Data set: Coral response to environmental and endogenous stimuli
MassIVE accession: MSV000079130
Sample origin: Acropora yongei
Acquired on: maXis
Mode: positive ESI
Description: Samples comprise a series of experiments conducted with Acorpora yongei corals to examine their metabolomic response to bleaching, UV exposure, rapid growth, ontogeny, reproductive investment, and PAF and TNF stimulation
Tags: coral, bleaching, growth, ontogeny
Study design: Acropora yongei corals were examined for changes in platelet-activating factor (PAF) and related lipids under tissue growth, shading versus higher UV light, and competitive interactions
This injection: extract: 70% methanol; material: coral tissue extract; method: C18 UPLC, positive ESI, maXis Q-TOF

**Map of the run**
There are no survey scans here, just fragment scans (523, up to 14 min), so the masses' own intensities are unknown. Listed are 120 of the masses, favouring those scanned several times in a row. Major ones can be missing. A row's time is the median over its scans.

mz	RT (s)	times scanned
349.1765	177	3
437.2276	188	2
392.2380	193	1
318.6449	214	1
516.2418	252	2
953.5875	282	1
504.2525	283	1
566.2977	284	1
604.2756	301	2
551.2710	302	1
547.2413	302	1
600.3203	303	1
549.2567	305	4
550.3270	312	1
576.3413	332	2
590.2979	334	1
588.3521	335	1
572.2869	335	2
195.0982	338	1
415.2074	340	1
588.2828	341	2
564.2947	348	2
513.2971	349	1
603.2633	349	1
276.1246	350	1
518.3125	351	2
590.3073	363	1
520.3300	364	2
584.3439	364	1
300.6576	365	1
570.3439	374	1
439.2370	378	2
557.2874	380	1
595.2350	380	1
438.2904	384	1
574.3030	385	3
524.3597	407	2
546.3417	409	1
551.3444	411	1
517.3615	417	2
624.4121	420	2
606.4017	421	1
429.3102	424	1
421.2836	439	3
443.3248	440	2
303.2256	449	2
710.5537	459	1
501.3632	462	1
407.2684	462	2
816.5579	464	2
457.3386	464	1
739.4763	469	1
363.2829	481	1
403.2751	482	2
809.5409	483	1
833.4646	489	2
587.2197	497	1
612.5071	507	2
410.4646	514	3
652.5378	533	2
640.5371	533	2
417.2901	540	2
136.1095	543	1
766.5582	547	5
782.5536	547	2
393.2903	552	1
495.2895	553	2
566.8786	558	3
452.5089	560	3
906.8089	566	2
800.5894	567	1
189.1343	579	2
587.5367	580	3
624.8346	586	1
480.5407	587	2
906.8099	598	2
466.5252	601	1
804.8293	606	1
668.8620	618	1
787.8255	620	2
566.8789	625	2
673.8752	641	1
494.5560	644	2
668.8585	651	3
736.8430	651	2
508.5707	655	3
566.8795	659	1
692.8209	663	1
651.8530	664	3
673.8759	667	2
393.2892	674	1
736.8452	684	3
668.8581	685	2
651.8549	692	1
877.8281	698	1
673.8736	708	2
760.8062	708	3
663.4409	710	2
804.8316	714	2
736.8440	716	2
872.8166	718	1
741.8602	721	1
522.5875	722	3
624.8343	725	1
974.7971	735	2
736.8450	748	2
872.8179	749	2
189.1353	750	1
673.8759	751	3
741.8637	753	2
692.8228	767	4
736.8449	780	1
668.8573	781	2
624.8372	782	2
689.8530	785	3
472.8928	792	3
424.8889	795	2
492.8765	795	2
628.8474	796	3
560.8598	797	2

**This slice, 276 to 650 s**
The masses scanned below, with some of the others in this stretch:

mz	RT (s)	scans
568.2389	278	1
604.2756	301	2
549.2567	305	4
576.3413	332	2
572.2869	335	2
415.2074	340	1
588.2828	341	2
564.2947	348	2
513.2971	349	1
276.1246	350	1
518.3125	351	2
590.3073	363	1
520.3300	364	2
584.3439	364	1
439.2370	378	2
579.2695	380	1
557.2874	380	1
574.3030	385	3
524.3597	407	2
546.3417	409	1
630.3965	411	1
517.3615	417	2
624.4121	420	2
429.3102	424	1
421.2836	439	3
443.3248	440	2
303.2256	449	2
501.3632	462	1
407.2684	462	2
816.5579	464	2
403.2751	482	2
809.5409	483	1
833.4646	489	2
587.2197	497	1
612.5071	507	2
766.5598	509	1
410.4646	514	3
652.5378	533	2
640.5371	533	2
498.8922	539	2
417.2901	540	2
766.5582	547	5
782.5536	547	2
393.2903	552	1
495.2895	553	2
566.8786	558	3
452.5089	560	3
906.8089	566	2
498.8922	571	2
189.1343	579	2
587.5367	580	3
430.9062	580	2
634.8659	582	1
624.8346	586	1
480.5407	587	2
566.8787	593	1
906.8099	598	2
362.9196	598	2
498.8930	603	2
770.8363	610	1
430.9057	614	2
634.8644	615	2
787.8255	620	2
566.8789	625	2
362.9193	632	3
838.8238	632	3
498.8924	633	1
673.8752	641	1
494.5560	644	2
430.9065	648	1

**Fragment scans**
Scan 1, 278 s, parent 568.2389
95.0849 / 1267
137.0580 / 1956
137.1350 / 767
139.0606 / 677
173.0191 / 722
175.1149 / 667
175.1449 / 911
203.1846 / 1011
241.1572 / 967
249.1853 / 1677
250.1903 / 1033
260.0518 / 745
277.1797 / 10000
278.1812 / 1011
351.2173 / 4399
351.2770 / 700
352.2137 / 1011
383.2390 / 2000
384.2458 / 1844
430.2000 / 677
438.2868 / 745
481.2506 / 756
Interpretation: Best ion formula, uncertain: C27H38NO12+.
Peak assignments: 95.0849 C7H11+; 137.0580 C8H9O2+; 139.0606 C4H11O5+; 241.1572 C17H21O+; 249.1853 C16H25O2+; 277.1797 C17H25O3+; 351.2173 C20H31O5+; 352.2137 C19H30NO5+; 383.2390 C21H35O6+

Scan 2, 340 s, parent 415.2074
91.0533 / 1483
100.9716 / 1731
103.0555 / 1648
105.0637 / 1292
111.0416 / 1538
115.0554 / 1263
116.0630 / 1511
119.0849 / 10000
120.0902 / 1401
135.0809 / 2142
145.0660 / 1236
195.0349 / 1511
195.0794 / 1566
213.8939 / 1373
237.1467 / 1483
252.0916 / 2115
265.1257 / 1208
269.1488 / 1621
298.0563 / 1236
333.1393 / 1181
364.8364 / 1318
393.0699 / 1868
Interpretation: Best ion formula, uncertain: C22H32NaO6+.
Peak assignments: 103.0555 C8H7+; 111.0416 C4H8NaO2+; 115.0554 C9H7+; 135.0809 C9H11O+; 145.0660 C10H9O+; 269.1488 C16H22NaO2+

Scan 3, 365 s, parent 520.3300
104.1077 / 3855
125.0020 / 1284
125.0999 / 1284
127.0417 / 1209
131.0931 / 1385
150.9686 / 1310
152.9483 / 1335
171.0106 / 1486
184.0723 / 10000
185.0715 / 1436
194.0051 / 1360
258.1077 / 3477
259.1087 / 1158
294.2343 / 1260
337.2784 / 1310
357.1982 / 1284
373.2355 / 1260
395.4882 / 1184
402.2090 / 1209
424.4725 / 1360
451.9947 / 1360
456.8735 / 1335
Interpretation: Best ion formula, uncertain: C24H50NNaO7P+. The selected precursor is its M+2 isotope peak.

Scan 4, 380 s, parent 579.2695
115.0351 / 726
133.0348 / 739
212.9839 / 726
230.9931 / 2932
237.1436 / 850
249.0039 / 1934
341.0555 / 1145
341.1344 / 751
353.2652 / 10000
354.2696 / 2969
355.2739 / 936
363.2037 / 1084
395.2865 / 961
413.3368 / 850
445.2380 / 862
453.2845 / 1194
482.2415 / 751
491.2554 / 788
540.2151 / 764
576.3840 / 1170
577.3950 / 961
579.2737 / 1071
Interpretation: Best ion formula, uncertain: C28H45NaO9P+. This ion alone may not settle the call.
Peak assignments: 115.0351 C3H8NaO3+; 237.1436 C12H22NaO3+; 579.2737 C28H45NaO9P+ precursor

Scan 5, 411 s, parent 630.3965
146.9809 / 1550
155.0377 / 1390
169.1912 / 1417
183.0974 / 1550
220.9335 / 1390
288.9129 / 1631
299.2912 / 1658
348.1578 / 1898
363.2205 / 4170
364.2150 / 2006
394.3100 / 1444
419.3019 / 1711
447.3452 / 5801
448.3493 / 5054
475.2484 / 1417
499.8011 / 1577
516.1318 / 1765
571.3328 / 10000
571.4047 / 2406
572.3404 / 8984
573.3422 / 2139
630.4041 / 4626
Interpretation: Best ion formula, uncertain: C34H58NNaO6P+. This ion alone may not settle the call.

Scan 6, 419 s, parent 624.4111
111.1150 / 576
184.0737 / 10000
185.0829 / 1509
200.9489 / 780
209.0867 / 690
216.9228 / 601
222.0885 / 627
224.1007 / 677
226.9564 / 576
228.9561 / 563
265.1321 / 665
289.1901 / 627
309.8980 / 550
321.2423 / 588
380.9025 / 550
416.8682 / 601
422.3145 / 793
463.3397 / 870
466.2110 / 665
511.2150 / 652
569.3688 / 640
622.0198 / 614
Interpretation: A weak lead: LPC 26:6, C34H58NO7P, [M+H]+. A better scan would help confirm this.
Peak assignments: 111.1150 C8H15+; 222.0885 C8H17NO4P+; 289.1901 C15H30O3P+; 321.2423 C20H33O3+

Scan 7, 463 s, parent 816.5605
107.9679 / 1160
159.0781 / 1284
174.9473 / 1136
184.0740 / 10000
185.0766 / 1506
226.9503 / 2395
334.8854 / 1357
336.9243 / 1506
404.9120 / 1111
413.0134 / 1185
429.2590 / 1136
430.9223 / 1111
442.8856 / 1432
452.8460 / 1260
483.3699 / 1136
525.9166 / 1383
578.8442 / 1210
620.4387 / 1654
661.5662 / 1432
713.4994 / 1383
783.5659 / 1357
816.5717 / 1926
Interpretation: Best ion formula, uncertain: C47H79NO8P+. A better scan would help confirm this.

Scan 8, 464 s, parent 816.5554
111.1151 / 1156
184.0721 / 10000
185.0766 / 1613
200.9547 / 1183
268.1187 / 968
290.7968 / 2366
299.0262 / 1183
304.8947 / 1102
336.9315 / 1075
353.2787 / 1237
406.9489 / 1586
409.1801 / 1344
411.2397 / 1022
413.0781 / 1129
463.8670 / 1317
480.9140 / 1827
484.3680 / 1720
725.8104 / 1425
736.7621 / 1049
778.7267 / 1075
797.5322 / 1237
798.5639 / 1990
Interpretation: Best ion formula, uncertain: C47H79NO8P+.

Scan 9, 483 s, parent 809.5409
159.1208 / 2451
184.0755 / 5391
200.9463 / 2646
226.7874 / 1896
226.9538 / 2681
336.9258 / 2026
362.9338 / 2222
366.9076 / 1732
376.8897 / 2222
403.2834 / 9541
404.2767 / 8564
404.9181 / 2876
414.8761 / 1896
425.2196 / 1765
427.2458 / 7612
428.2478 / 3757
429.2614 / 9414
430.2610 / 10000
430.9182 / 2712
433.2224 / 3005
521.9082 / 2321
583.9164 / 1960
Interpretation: A weak lead: PC 36:7;O, C44H74NO9P, [M+NH4]+.

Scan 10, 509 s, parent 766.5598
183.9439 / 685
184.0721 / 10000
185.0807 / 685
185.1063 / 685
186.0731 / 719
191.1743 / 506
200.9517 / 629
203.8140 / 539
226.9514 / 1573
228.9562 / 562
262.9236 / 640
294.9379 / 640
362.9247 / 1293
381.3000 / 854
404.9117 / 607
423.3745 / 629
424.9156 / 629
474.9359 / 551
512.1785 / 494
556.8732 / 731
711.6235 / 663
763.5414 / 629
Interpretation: A weak lead: PC 32:0;O2, C40H80NO10P, [M+H]+. A better scan would help confirm this.
Peak assignments: 184.0721 C5H15NO4P+; 185.0807 C9H13O4+; 381.3000 C23H41O4+

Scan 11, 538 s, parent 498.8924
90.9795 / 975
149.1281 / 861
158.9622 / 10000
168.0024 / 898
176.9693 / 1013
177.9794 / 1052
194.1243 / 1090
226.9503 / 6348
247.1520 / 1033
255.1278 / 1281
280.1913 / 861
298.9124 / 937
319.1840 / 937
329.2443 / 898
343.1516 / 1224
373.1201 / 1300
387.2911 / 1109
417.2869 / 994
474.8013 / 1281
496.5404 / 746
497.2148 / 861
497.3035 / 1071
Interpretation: Likely inorganic or metal-containing ion. A better scan would help confirm this.

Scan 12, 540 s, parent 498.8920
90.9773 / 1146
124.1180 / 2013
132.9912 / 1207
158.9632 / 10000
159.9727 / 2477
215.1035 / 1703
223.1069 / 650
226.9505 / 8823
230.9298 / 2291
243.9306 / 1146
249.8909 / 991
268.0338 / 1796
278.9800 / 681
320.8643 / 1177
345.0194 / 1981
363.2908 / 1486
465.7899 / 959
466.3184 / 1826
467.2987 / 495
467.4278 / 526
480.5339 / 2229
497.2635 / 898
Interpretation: Likely inorganic or metal-containing ion. A better scan would help confirm this.

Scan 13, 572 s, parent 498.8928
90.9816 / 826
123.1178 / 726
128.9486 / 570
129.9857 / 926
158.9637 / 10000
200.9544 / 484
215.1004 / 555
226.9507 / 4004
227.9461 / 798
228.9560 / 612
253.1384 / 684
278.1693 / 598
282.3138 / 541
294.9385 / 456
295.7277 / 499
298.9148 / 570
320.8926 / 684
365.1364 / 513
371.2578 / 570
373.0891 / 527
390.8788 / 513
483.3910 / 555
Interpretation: Likely inorganic or metal-containing ion.

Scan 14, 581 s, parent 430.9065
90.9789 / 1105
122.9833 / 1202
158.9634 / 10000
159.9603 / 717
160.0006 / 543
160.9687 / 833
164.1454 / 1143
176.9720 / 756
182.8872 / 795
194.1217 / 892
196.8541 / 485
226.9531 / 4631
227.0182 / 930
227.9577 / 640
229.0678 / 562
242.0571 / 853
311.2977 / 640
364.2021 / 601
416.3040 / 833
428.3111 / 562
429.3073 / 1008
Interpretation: Likely inorganic or metal-containing ion. A better scan would help confirm this.

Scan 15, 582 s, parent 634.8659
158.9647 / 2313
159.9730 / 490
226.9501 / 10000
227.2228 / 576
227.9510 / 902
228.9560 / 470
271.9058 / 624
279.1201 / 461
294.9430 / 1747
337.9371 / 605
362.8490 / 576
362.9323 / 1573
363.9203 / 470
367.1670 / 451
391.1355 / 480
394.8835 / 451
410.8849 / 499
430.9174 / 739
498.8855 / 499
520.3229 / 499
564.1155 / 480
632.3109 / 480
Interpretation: Likely inorganic or metal-containing ion. A better scan would help confirm this.

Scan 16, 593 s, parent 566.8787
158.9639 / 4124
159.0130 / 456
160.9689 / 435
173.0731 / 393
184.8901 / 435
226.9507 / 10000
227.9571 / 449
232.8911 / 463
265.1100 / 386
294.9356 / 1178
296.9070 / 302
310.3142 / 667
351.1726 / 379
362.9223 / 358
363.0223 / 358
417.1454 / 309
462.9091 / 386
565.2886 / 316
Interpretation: Likely inorganic or metal-containing ion.

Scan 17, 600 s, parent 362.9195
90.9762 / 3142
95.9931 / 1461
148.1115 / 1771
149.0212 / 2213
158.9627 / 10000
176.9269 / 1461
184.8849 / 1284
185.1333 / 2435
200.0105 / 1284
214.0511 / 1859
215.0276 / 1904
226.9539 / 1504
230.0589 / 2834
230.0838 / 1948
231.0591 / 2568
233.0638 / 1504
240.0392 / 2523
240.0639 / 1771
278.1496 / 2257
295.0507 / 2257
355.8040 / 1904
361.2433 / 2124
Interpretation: Likely inorganic or metal-containing ion. A better scan would help confirm this.

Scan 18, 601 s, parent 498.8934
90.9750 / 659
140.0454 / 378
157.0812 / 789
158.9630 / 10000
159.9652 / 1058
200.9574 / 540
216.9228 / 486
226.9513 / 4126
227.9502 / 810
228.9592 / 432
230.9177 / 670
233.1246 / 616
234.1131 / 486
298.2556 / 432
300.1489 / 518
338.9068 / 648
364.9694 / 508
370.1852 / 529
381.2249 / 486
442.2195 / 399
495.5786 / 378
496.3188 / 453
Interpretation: Likely inorganic or metal-containing ion.

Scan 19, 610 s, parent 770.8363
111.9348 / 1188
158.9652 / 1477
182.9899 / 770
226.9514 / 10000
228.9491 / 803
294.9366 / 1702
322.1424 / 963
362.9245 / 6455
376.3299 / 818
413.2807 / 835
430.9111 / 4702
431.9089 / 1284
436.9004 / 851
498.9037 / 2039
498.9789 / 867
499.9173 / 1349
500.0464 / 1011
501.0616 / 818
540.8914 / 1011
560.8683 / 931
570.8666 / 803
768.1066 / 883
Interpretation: Probably not a sample metabolite as such: salt cluster ion, C8H13O23S2Na10+. A better scan would help confirm this.

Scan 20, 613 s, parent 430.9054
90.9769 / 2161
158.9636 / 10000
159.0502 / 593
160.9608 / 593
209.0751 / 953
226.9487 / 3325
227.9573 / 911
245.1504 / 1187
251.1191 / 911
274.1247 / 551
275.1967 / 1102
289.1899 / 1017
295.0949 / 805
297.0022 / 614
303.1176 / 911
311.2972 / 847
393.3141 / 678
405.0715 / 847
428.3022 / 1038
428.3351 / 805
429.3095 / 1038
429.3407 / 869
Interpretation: Likely inorganic or metal-containing ion. A better scan would help confirm this.

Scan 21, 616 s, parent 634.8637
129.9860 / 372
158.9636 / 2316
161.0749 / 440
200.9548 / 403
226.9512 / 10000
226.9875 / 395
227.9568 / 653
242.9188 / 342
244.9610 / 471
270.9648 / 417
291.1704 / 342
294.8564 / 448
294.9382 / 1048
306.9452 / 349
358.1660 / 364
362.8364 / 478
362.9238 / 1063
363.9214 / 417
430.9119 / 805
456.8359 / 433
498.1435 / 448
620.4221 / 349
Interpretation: Likely inorganic or metal-containing ion.

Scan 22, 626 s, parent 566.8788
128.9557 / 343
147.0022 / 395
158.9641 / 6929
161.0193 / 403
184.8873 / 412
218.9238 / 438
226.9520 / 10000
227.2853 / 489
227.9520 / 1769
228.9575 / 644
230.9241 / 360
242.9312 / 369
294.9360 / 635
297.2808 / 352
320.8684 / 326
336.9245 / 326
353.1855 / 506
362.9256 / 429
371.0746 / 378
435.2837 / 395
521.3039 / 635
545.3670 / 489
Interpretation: Likely inorganic or metal-containing ion.

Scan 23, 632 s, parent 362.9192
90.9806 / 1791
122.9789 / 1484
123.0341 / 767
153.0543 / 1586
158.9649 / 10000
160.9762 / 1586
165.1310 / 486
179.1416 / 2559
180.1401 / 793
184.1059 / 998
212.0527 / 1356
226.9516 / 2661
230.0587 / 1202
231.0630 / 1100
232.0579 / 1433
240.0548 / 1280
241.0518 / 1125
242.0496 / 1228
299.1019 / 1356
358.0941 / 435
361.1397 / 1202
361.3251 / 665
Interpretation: Likely inorganic or metal-containing ion. A better scan would help confirm this.

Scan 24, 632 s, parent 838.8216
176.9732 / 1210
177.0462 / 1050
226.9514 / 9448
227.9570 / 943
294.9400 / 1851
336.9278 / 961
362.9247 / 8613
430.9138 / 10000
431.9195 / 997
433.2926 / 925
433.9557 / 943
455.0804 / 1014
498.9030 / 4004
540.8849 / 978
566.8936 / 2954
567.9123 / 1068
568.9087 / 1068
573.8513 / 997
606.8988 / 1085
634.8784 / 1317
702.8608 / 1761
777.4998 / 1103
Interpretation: Probably not a sample metabolite as such: salt cluster ion, C9H11N2O25Na11K+. A better scan would help confirm this.

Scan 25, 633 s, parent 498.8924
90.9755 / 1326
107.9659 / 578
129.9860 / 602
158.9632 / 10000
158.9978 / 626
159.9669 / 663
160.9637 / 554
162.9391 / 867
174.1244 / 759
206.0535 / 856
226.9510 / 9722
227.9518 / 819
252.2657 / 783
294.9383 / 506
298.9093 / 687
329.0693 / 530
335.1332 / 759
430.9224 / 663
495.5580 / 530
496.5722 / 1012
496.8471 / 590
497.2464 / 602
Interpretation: Likely inorganic or metal-containing ion.

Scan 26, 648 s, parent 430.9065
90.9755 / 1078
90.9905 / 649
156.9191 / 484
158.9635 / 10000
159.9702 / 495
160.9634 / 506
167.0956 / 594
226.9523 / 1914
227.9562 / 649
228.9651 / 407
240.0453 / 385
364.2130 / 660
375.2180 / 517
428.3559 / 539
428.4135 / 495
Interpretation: Likely inorganic or metal-containing ion.

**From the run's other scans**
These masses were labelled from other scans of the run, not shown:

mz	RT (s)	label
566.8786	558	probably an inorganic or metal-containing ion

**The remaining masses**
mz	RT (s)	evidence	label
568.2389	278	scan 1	tentatively C27H38NO12+
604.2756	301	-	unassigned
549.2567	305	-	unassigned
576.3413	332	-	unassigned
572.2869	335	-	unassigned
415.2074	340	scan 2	tentatively C22H32NaO6+
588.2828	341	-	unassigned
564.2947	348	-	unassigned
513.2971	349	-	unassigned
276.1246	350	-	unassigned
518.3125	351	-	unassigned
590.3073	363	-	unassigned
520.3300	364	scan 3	perhaps an isotope peak of C24H50NNaO7P+
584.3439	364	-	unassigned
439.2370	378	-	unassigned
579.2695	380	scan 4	tentatively C28H45NaO9P+
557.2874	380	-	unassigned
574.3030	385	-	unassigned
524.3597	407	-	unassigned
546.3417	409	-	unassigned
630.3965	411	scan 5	tentatively C34H58NNaO6P+
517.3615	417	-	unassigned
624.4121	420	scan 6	tentatively LPC 26:6, C34H58NO7P [M+H]+
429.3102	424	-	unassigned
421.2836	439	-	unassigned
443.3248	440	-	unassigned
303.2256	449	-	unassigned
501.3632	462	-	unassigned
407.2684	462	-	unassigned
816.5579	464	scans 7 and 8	tentatively C47H79NO8P+
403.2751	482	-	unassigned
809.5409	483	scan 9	tentatively PC 36:7;O, C44H74NO9P [M+NH4]+
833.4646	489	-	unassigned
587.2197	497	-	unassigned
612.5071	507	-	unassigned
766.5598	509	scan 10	tentatively PC 32:0;O2, C40H80NO10P [M+H]+
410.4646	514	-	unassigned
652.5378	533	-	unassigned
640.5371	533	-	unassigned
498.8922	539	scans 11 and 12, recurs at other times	probably an inorganic or metal-containing ion (perhaps background, or a peak's tail)
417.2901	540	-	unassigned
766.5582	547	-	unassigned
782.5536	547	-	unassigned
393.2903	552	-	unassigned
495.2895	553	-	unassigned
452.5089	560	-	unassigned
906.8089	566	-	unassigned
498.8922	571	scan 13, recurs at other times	probably an inorganic or metal-containing ion (perhaps background, or a peak's tail)
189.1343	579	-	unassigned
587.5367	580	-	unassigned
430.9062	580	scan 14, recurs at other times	probably an inorganic or metal-containing ion (perhaps background, or a peak's tail)
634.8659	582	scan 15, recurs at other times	probably an inorganic or metal-containing ion (perhaps background, or a peak's tail)
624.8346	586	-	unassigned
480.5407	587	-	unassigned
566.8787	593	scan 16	probably an inorganic or metal-containing ion
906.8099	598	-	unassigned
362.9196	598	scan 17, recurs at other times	probably an inorganic or metal-containing ion (perhaps background, or a peak's tail)
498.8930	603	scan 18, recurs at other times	probably an inorganic or metal-containing ion (perhaps background, or a peak's tail)
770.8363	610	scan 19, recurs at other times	probably a salt cluster ion (perhaps background, or a peak's tail)
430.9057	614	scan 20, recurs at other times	probably an inorganic or metal-containing ion (perhaps background, or a peak's tail)
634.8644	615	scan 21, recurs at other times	probably an inorganic or metal-containing ion (perhaps background, or a peak's tail)
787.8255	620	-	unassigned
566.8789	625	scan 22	probably an inorganic or metal-containing ion
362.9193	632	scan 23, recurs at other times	probably an inorganic or metal-containing ion (perhaps background, or a peak's tail)
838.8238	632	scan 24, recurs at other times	probably a salt cluster ion (perhaps background, or a peak's tail)
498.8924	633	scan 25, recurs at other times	probably an inorganic or metal-containing ion (perhaps background, or a peak's tail)
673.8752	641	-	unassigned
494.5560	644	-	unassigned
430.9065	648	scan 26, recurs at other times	probably an inorganic or metal-containing ion (perhaps background, or a peak's tail)